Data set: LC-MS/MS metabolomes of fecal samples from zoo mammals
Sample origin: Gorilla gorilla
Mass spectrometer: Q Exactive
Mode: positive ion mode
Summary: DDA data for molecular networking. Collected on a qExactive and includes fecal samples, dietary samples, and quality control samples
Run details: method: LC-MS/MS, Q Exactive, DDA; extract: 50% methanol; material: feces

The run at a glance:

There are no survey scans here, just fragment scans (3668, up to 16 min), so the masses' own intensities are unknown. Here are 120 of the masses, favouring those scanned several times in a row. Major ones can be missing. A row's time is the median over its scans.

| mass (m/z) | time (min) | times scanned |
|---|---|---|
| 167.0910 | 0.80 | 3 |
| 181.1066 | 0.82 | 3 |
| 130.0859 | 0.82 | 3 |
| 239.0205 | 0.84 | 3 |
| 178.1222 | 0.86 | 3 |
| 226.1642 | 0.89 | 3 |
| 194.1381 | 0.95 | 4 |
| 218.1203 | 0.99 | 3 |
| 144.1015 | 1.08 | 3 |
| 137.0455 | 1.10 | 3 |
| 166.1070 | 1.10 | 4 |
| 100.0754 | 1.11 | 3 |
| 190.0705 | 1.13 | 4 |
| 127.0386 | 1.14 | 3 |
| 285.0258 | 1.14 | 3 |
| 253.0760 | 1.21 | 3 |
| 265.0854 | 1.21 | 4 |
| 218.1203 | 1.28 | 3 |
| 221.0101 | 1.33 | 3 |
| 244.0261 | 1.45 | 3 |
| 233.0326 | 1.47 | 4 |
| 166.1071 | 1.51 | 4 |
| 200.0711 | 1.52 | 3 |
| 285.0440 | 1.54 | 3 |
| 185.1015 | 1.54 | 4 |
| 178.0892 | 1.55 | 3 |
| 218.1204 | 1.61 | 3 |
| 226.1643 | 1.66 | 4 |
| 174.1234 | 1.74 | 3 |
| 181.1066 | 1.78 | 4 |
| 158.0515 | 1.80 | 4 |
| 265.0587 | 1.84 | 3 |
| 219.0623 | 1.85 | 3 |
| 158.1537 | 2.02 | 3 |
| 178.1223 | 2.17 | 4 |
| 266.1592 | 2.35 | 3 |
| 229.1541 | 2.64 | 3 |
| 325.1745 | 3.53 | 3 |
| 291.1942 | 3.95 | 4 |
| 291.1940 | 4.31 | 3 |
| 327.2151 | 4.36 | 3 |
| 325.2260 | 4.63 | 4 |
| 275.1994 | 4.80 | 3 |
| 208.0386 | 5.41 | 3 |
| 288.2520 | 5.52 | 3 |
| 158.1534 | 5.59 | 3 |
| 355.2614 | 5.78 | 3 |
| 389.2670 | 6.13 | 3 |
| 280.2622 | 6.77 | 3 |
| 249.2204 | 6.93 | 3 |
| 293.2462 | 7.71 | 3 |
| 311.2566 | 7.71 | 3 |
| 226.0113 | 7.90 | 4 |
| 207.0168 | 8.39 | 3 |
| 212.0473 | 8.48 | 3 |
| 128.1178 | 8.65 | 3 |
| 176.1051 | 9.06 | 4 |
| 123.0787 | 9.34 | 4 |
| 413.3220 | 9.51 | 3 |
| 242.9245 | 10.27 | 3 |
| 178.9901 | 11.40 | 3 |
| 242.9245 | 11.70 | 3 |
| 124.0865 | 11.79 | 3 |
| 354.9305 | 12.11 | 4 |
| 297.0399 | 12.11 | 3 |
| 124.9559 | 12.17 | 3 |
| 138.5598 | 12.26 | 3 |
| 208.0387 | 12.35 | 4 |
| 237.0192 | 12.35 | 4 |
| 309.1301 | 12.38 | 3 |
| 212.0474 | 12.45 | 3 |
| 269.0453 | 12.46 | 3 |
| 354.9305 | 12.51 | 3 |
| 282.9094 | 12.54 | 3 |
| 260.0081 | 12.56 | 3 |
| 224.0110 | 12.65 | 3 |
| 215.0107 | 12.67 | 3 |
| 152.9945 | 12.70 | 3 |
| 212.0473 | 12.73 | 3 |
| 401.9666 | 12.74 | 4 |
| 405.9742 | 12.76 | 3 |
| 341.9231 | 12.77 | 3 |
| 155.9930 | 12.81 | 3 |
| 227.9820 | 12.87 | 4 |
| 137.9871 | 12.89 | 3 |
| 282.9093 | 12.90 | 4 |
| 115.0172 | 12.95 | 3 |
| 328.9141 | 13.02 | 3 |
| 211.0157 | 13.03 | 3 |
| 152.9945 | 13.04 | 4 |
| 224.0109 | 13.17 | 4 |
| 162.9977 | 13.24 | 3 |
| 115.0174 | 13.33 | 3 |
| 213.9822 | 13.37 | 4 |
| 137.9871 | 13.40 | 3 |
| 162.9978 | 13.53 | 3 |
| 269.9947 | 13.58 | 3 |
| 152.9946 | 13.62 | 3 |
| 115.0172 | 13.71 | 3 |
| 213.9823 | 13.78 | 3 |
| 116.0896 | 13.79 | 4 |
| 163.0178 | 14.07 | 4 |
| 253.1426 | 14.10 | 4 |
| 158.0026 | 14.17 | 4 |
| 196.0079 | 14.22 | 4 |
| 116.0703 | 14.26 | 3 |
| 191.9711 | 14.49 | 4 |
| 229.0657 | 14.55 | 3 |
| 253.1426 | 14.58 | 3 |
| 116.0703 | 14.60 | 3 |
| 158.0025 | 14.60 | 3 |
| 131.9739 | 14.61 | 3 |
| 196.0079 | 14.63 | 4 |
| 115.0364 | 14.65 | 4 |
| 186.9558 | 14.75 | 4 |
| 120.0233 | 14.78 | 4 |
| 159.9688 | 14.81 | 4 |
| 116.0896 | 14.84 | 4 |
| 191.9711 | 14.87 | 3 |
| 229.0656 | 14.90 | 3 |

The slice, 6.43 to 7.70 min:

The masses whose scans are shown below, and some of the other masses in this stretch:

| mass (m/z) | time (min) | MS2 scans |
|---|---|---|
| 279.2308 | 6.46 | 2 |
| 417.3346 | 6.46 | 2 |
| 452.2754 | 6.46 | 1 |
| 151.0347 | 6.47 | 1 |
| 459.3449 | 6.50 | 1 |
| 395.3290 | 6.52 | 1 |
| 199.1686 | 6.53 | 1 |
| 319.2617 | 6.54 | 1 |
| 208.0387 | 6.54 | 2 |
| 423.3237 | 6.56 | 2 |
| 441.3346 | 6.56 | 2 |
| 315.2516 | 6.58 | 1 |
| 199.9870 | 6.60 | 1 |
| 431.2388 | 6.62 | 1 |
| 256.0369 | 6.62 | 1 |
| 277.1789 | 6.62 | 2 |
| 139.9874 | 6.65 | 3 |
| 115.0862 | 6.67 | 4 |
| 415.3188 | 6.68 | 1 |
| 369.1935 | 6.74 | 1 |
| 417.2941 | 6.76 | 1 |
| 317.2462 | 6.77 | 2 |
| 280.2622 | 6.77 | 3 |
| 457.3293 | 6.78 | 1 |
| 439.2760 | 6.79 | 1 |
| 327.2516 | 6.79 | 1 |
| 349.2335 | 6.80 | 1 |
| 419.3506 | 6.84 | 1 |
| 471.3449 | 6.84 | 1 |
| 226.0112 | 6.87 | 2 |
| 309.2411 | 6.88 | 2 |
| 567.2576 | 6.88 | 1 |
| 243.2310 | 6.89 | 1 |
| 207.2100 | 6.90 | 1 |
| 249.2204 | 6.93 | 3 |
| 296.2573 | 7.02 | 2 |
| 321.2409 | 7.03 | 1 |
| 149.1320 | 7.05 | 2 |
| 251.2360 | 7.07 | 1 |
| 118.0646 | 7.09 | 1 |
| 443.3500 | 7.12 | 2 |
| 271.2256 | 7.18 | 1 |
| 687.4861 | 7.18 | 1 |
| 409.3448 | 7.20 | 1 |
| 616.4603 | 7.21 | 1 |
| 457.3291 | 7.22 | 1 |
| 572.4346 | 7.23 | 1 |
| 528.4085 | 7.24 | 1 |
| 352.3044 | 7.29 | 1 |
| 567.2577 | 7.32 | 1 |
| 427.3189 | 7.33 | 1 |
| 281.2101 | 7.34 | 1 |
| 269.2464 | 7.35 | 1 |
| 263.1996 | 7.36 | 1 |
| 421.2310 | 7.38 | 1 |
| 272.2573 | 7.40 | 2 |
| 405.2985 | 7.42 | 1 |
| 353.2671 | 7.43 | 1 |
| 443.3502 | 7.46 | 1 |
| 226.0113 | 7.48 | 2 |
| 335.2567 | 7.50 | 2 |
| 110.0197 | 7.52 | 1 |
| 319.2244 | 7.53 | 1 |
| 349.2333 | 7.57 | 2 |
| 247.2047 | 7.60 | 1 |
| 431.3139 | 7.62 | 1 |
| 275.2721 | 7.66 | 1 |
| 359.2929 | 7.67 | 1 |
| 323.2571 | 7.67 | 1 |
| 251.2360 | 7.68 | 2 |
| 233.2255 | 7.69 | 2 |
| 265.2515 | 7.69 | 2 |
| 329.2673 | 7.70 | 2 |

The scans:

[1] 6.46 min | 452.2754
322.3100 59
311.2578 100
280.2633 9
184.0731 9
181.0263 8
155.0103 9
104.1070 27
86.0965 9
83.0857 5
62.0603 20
Composition C21H43NO7P+; not identified further.
Fragment ions:
- 311.2578 C19H35O3+
- 280.2633 C18H34NO+
- 184.0731 C5H15NO4P+
- 181.0263 C5H10O5P+
- 155.0103 C3H8O5P+
- 104.1070 C5H14NO+
- 86.0965 C5H12N+
- 83.0857 C6H11+
- 62.0603 C2H8NO+

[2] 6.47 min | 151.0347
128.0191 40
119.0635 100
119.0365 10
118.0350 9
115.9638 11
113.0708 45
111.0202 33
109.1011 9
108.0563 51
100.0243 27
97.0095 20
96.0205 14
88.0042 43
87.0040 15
Formula: undetermined. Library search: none.

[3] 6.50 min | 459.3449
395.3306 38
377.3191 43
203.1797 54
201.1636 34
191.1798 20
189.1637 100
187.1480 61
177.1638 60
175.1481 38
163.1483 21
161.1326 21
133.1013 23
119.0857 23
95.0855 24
Likely formula C29H46O4 ([M+H]+, ion C29H47O4+).
Fragment ions:
- 395.3306 C28H43O+ loss of CH2O2 + H2O
- 377.3191 C28H41+
- 203.1797 C15H23+
- 201.1636 C15H21+
- 191.1798 C14H23+
- 189.1637 C14H21+
- 187.1480 C14H19+
- 177.1638 C13H21+
- 175.1481 C13H19+
- 163.1483 C12H19+
- 161.1326 C12H17+
- 133.1013 C10H13+
- 119.0857 C9H11+
- 95.0855 C7H11+

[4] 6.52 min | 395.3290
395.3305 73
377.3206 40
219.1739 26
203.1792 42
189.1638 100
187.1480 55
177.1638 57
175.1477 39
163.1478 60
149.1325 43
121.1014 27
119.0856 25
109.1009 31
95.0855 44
Composition C28H43O+; not identified further.
Fragment ions:
- 395.3305 C28H43O+ precursor
- 377.3206 C28H41+ loss of H2O
- 219.1739 C15H23O+
- 203.1792 C15H23+
- 189.1638 C14H21+
- 187.1480 C14H19+
- 177.1638 C13H21+
- 175.1477 C13H19+
- 163.1478 C12H19+
- 149.1325 C11H17+
- 121.1014 C9H13+
- 119.0856 C9H11+
- 109.1009 C8H13+
- 95.0855 C7H11+

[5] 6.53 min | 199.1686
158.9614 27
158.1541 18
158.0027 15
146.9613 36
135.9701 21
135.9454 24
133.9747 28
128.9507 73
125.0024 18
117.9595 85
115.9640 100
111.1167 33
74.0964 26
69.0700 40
Ion formula probably C12H23O2+. Some main peaks are unassigned, so the spectrum may be mixed.

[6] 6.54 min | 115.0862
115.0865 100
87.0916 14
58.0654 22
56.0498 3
Likely formula C5H10N2O ([M+H]+, ion C5H11N2O+).
Structure candidates for C5H10N2O [M+H]+, most likely first:
- 34% 1,3-Dimethyl-2-imidazolidinone, CN1CCN(C)C1=O
- 7% 1-methylpiperazin-2-one, CN1CCNCC1=O
- 59% something else
Fragment ions:
- 115.0865 C5H11N2O+ precursor
- 87.0916 C4H11N2+ loss of CO
- 58.0654 C3H8N+ loss of C2H3NO
- 56.0498 C3H6N+ loss of C2H5NO

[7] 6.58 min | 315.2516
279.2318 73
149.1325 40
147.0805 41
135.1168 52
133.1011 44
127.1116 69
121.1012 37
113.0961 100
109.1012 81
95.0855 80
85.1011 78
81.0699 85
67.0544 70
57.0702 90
Tentatively the lipid FA 18:1;O2 (C18H34O4, [M+H]+).
Fragment ions:
- 279.2318 C18H31O2+ loss of 2 H2O
- 149.1325 C11H17+
- 147.0805 C10H11O+
- 135.1168 C10H15+
- 133.1011 C10H13+
- 127.1116 C8H15O+
- 121.1012 C9H13+
- 113.0961 C7H13O+
- 109.1012 C8H13+
- 95.0855 C7H11+
- 85.1011 C6H13+
- 81.0699 C6H9+
- 67.0544 C5H7+
- 57.0702 C4H9+

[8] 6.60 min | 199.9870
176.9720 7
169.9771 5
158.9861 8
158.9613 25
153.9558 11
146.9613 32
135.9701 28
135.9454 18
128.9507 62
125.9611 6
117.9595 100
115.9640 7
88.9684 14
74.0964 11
Likely inorganic or metal-containing ion.

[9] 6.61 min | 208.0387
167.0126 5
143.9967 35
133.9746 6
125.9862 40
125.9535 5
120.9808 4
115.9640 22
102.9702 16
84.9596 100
Reads as calcium adduct ion (CaC7H10N3O2+).

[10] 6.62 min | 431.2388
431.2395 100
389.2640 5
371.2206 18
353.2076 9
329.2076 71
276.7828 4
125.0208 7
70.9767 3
Ion formula probably C23H36NaO6+.
Fragment ions:
- 431.2395 C23H36NaO6+ precursor
- 371.2206 C23H31O4+
- 353.2076 C21H30NaO3+ loss of C2H6O3
- 329.2076 C19H30NaO3+
- 125.0208 C4H6NaO3+

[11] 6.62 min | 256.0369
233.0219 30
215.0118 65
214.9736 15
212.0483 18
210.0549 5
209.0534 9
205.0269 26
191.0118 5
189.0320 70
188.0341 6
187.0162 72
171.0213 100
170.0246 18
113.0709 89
Mass differences fit CO2 to 212.0483. By mass alone: 113.0709 C5H9N2O+. Formula: undetermined. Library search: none.

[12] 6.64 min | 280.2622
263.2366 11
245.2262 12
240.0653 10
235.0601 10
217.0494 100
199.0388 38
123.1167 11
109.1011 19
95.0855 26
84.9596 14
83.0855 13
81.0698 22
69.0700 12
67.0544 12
Composition C18H34NO+; not identified further. Another ion of the same compound would help confirm this. Some main peaks are unassigned, so the spectrum may be mixed.

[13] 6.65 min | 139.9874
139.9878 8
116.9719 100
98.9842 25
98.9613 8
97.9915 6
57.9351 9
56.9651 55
Likely inorganic or metal-containing ion.

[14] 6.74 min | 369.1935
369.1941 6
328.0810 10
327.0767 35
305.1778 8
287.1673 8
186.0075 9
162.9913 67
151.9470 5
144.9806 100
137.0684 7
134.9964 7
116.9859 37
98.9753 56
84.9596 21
Reads as calcium adduct ion (CaC18H33O5+).

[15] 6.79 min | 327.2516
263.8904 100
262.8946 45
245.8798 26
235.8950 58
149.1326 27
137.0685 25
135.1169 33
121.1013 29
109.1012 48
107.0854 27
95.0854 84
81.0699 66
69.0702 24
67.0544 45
By mass alone: 149.1326 C11H17+, 135.1169 C10H15+, 121.1013 C9H13+, 109.1012 C8H13+, 107.0854 C8H11+, 95.0854 C7H11+, 81.0699 C6H9+, 69.0702 C5H9+, 67.0544 C5H7+. Formula: undetermined. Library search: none.

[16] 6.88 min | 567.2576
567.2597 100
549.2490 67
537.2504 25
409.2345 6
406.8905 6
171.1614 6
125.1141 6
Mass differences fit H2O to 549.2490. Formula: undetermined. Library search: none.

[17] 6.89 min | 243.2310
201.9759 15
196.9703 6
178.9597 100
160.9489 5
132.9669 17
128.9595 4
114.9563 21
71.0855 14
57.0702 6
Ion formula probably C15H31O2+. Another ion of the same compound would help confirm this. Some main peaks are unassigned, so the spectrum may be mixed.

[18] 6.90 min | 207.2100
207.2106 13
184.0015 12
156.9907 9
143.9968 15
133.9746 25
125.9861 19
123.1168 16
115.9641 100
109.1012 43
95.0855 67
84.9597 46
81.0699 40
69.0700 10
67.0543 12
Composition C15H27+; not identified further. Some main peaks are unassigned, so the spectrum may be mixed.

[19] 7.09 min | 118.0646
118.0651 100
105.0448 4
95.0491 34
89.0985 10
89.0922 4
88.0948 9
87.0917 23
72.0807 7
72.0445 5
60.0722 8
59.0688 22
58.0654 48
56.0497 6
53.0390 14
Ion formula probably C8H8N+.

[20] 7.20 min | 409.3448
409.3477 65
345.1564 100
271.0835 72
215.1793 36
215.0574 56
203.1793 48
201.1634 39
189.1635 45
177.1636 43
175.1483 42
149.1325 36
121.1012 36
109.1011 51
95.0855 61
Composition C29H45O+; not identified further. This scan alone may not settle the call.
Fragment ions:
- 409.3477 C29H45O+ precursor
- 215.1793 C16H23+
- 203.1793 C15H23+
- 201.1634 C15H21+
- 189.1635 C14H21+
- 177.1636 C13H21+
- 175.1483 C13H19+
- 149.1325 C11H17+
- 121.1012 C9H13+
- 109.1011 C8H13+
- 95.0855 C7H11+

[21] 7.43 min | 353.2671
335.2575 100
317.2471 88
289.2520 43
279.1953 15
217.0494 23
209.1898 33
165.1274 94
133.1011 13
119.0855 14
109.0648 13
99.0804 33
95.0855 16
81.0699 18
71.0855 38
Likely formula C21H36O4 ([M+H]+, ion C21H37O4+).
Fragment ions:
- 335.2575 C21H35O3+ loss of H2O
- 317.2471 C21H33O2+ loss of 2 H2O
- 289.2520 C20H33O+ loss of CH2O2 + H2O
- 279.1953 C17H27O3+ loss of C4H10O
- 209.1898 C14H25O+
- 165.1274 C11H17O+
- 133.1011 C10H13+
- 119.0855 C9H11+
- 109.0648 C7H9O+
- 99.0804 C6H11O+
- 95.0855 C7H11+
- 81.0699 C6H9+
- 71.0855 C5H11+

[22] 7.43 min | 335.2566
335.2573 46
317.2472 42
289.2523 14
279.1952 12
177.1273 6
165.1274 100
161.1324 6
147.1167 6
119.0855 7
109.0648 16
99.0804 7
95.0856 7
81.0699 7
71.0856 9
Appears at about the same time as scan 21, and together they fit one molecule, C21H36O4, as [M+H]+ there and [M+H-H2O]+ here. The ion is then C21H35O3+.
Fragment ions:
- 335.2573 C21H35O3+ precursor
- 317.2472 C21H33O2+ loss of H2O
- 289.2523 C20H33O+ loss of CH2O2
- 279.1952 C17H27O3+ loss of C4H8
- 177.1273 C12H17O+
- 165.1274 C11H17O+
- 161.1324 C12H17+
- 147.1167 C11H15+
- 119.0855 C9H11+
- 109.0648 C7H9O+
- 99.0804 C6H11O+
- 95.0856 C7H11+
- 81.0699 C6H9+
- 71.0856 C5H11+

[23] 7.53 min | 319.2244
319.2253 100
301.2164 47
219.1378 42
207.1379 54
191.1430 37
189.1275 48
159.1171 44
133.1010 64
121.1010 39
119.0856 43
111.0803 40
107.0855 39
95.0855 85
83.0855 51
Composition C20H31O3+; not identified further.
Fragment ions:
- 319.2253 C20H31O3+ precursor
- 301.2164 C20H29O2+ loss of H2O
- 219.1378 C14H19O2+
- 207.1379 C13H19O2+
- 191.1430 C13H19O+
- 189.1275 C13H17O+
- 159.1171 C12H15+
- 133.1010 C10H13+
- 121.1010 C9H13+
- 119.0856 C9H11+
- 111.0803 C7H11O+
- 107.0855 C8H11+
- 95.0855 C7H11+
- 83.0855 C6H11+

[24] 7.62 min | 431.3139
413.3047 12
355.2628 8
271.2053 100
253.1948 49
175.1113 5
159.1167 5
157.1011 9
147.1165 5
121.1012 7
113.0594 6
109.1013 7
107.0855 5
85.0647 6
Composition C27H43O4+; not identified further. Class: Steroids and steroid derivatives.
Fragment ions:
- 413.3047 C27H41O3+ loss of H2O
- 355.2628 C24H35O2+ loss of C3H8O2
- 271.2053 C19H27O+
- 253.1948 C19H25+
- 175.1113 C12H15O+
- 159.1167 C12H15+
- 157.1011 C12H13+
- 147.1165 C11H15+
- 121.1012 C9H13+
- 113.0594 C6H9O2+
- 109.1013 C8H13+
- 107.0855 C8H11+
- 85.0647 C5H9O+

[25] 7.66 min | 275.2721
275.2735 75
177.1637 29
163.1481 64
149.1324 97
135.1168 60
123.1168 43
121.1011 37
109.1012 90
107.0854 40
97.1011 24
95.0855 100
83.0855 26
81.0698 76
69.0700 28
Composition C20H35+; not identified further.
Fragment ions:
- 275.2735 C20H35+ precursor
- 177.1637 C13H21+ loss of C7H14
- 163.1481 C12H19+
- 149.1324 C11H17+
- 135.1168 C10H15+
- 123.1168 C9H15+
- 121.1011 C9H13+
- 109.1012 C8H13+
- 107.0854 C8H11+
- 97.1011 C7H13+
- 95.0855 C7H11+
- 83.0855 C6H11+
- 81.0698 C6H9+
- 69.0700 C5H9+

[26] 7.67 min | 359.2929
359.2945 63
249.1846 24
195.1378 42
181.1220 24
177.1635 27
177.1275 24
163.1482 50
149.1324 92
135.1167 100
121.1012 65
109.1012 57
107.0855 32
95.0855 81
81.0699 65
[M+H-H2O]+, C24H40O3, C1CC2C3CCC4CC(O)CCC4(C)C3CCC2(C)C1C(C)CCC(=O)O, Lithocholic acid [level 2] No standard was run, so an isomer is possible.
Fragment ions:
- 359.2945 C24H39O2+ precursor
- 249.1846 C16H25O2+
- 195.1378 C12H19O2+
- 181.1220 C11H17O2+
- 177.1635 C13H21+
- 177.1275 C12H17O+
- 163.1482 C12H19+
- 149.1324 C11H17+
- 135.1167 C10H15+
- 121.1012 C9H13+
- 109.1012 C8H13+
- 107.0855 C8H11+
- 95.0855 C7H11+
- 81.0699 C6H9+

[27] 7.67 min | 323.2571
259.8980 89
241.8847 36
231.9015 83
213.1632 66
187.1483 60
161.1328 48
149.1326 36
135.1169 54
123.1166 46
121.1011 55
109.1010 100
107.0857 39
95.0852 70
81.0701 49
Composition C20H35O3+; not identified further.
Fragment ions:
- 161.1328 C12H17+
- 149.1326 C11H17+
- 135.1169 C10H15+
- 123.1166 C9H15+
- 121.1011 C9H13+
- 109.1010 C8H13+
- 107.0857 C8H11+
- 95.0852 C7H11+
- 81.0701 C6H9+

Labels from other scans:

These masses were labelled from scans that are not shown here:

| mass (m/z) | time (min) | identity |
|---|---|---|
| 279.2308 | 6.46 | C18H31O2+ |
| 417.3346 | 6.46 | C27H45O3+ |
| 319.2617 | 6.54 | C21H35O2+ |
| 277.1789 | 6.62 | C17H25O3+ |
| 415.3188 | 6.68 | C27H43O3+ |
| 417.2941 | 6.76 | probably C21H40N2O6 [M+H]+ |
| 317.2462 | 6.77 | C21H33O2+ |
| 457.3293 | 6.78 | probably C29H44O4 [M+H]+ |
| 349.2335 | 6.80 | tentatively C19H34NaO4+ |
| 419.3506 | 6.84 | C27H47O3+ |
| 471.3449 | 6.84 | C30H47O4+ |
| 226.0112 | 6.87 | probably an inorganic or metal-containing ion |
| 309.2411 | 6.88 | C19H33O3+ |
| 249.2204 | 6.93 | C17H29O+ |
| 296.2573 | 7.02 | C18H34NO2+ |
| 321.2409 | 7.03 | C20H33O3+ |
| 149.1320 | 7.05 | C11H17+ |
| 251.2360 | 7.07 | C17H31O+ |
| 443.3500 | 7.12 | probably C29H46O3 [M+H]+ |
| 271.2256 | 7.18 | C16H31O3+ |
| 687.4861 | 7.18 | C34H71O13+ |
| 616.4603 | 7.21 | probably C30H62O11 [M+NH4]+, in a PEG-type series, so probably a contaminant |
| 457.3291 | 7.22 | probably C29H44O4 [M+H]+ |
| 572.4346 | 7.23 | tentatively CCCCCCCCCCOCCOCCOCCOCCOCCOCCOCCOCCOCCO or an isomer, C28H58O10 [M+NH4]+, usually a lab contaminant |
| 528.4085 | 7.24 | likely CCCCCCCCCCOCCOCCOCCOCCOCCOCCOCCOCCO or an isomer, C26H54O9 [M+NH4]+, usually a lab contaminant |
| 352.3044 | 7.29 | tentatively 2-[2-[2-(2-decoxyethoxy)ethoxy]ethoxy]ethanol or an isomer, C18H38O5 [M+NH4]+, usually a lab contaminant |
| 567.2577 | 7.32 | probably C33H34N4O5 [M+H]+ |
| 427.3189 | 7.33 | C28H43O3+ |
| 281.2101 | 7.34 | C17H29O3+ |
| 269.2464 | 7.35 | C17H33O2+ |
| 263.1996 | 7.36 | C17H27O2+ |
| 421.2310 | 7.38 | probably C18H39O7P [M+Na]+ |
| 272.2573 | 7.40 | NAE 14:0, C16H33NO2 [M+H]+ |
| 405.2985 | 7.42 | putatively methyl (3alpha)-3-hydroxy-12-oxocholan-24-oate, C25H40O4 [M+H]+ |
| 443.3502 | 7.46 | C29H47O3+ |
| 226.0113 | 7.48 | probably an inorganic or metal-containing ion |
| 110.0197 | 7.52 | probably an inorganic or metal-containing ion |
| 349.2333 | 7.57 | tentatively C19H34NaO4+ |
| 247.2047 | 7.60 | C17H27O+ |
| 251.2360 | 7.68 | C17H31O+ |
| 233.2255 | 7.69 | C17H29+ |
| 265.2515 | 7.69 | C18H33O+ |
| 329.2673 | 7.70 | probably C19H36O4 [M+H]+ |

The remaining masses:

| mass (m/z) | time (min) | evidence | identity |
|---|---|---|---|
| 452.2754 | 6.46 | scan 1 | C21H43NO7P+ |
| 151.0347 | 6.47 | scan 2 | unknown |
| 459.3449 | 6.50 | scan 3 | probably C29H46O4 [M+H]+ |
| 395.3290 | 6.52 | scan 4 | C28H43O+ |
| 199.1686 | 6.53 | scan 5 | tentatively C12H23O2+ (the spectrum may be mixed) |
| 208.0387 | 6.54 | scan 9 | probably a calcium adduct ion |
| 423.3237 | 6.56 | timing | probably [M+H-2H2O]+ of the molecule that gives 459.3449 (C29H46O4) |
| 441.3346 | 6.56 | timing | probably [M+H-H2O]+ of the molecule that gives 459.3449 (C29H46O4) |
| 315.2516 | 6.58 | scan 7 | tentatively FA 18:1;O2, C18H34O4 [M+H]+ |
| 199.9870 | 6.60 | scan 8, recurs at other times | probably an inorganic or metal-containing ion (perhaps background, or a peak's tail) |
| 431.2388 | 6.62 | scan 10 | tentatively C23H36NaO6+ |
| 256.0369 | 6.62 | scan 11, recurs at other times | unknown (perhaps background, or a peak's tail) |
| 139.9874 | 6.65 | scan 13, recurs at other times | probably an inorganic or metal-containing ion (perhaps background, or a peak's tail) |
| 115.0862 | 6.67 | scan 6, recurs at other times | probably C5H10N2O [M+H]+ (perhaps background, or a peak's tail) |
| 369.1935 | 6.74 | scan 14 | probably a calcium adduct ion |
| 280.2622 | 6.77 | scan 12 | probably C18H34NO+ (the spectrum may be mixed) |
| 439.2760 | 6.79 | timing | probably [M+Na]+ of the molecule that gives 417.2941 (C21H40N2O6) |
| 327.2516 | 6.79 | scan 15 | unknown |
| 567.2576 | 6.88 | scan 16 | unknown |
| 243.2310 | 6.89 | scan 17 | tentatively C15H31O2+ (the spectrum may be mixed) |
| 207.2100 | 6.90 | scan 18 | probably C15H27+ (the spectrum may be mixed) |
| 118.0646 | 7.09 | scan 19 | tentatively C8H8N+ |
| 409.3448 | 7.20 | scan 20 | probably C29H45O+ |
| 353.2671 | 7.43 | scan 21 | probably C21H36O4 [M+H]+ |
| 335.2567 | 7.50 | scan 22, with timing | probably [M+H-H2O]+ of the molecule that gives 353.2671 (C21H36O4) |
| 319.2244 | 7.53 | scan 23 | C20H31O3+ |
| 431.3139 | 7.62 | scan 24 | C27H43O4+ |
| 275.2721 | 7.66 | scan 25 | C20H35+ |
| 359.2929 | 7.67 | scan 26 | putatively Lithocholic acid, C24H40O3 [M+H-H2O]+ |
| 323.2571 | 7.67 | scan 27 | C20H35O3+ |

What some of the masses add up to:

- At 6.50 min, 3 masses probably come from one molecule, C29H46O4: 459.3449 [M+H]+, 441.3346 [M+H-H2O]+ and 423.3237 [M+H-2H2O]+.
- At 6.76 min, 2 masses probably come from one molecule, C21H40N2O6: 417.2941 [M+H]+ and 439.2760 [M+Na]+.
- At 7.43 min, 2 masses probably come from one molecule, C21H36O4: 353.2671 [M+H]+ and 335.2567 [M+H-H2O]+.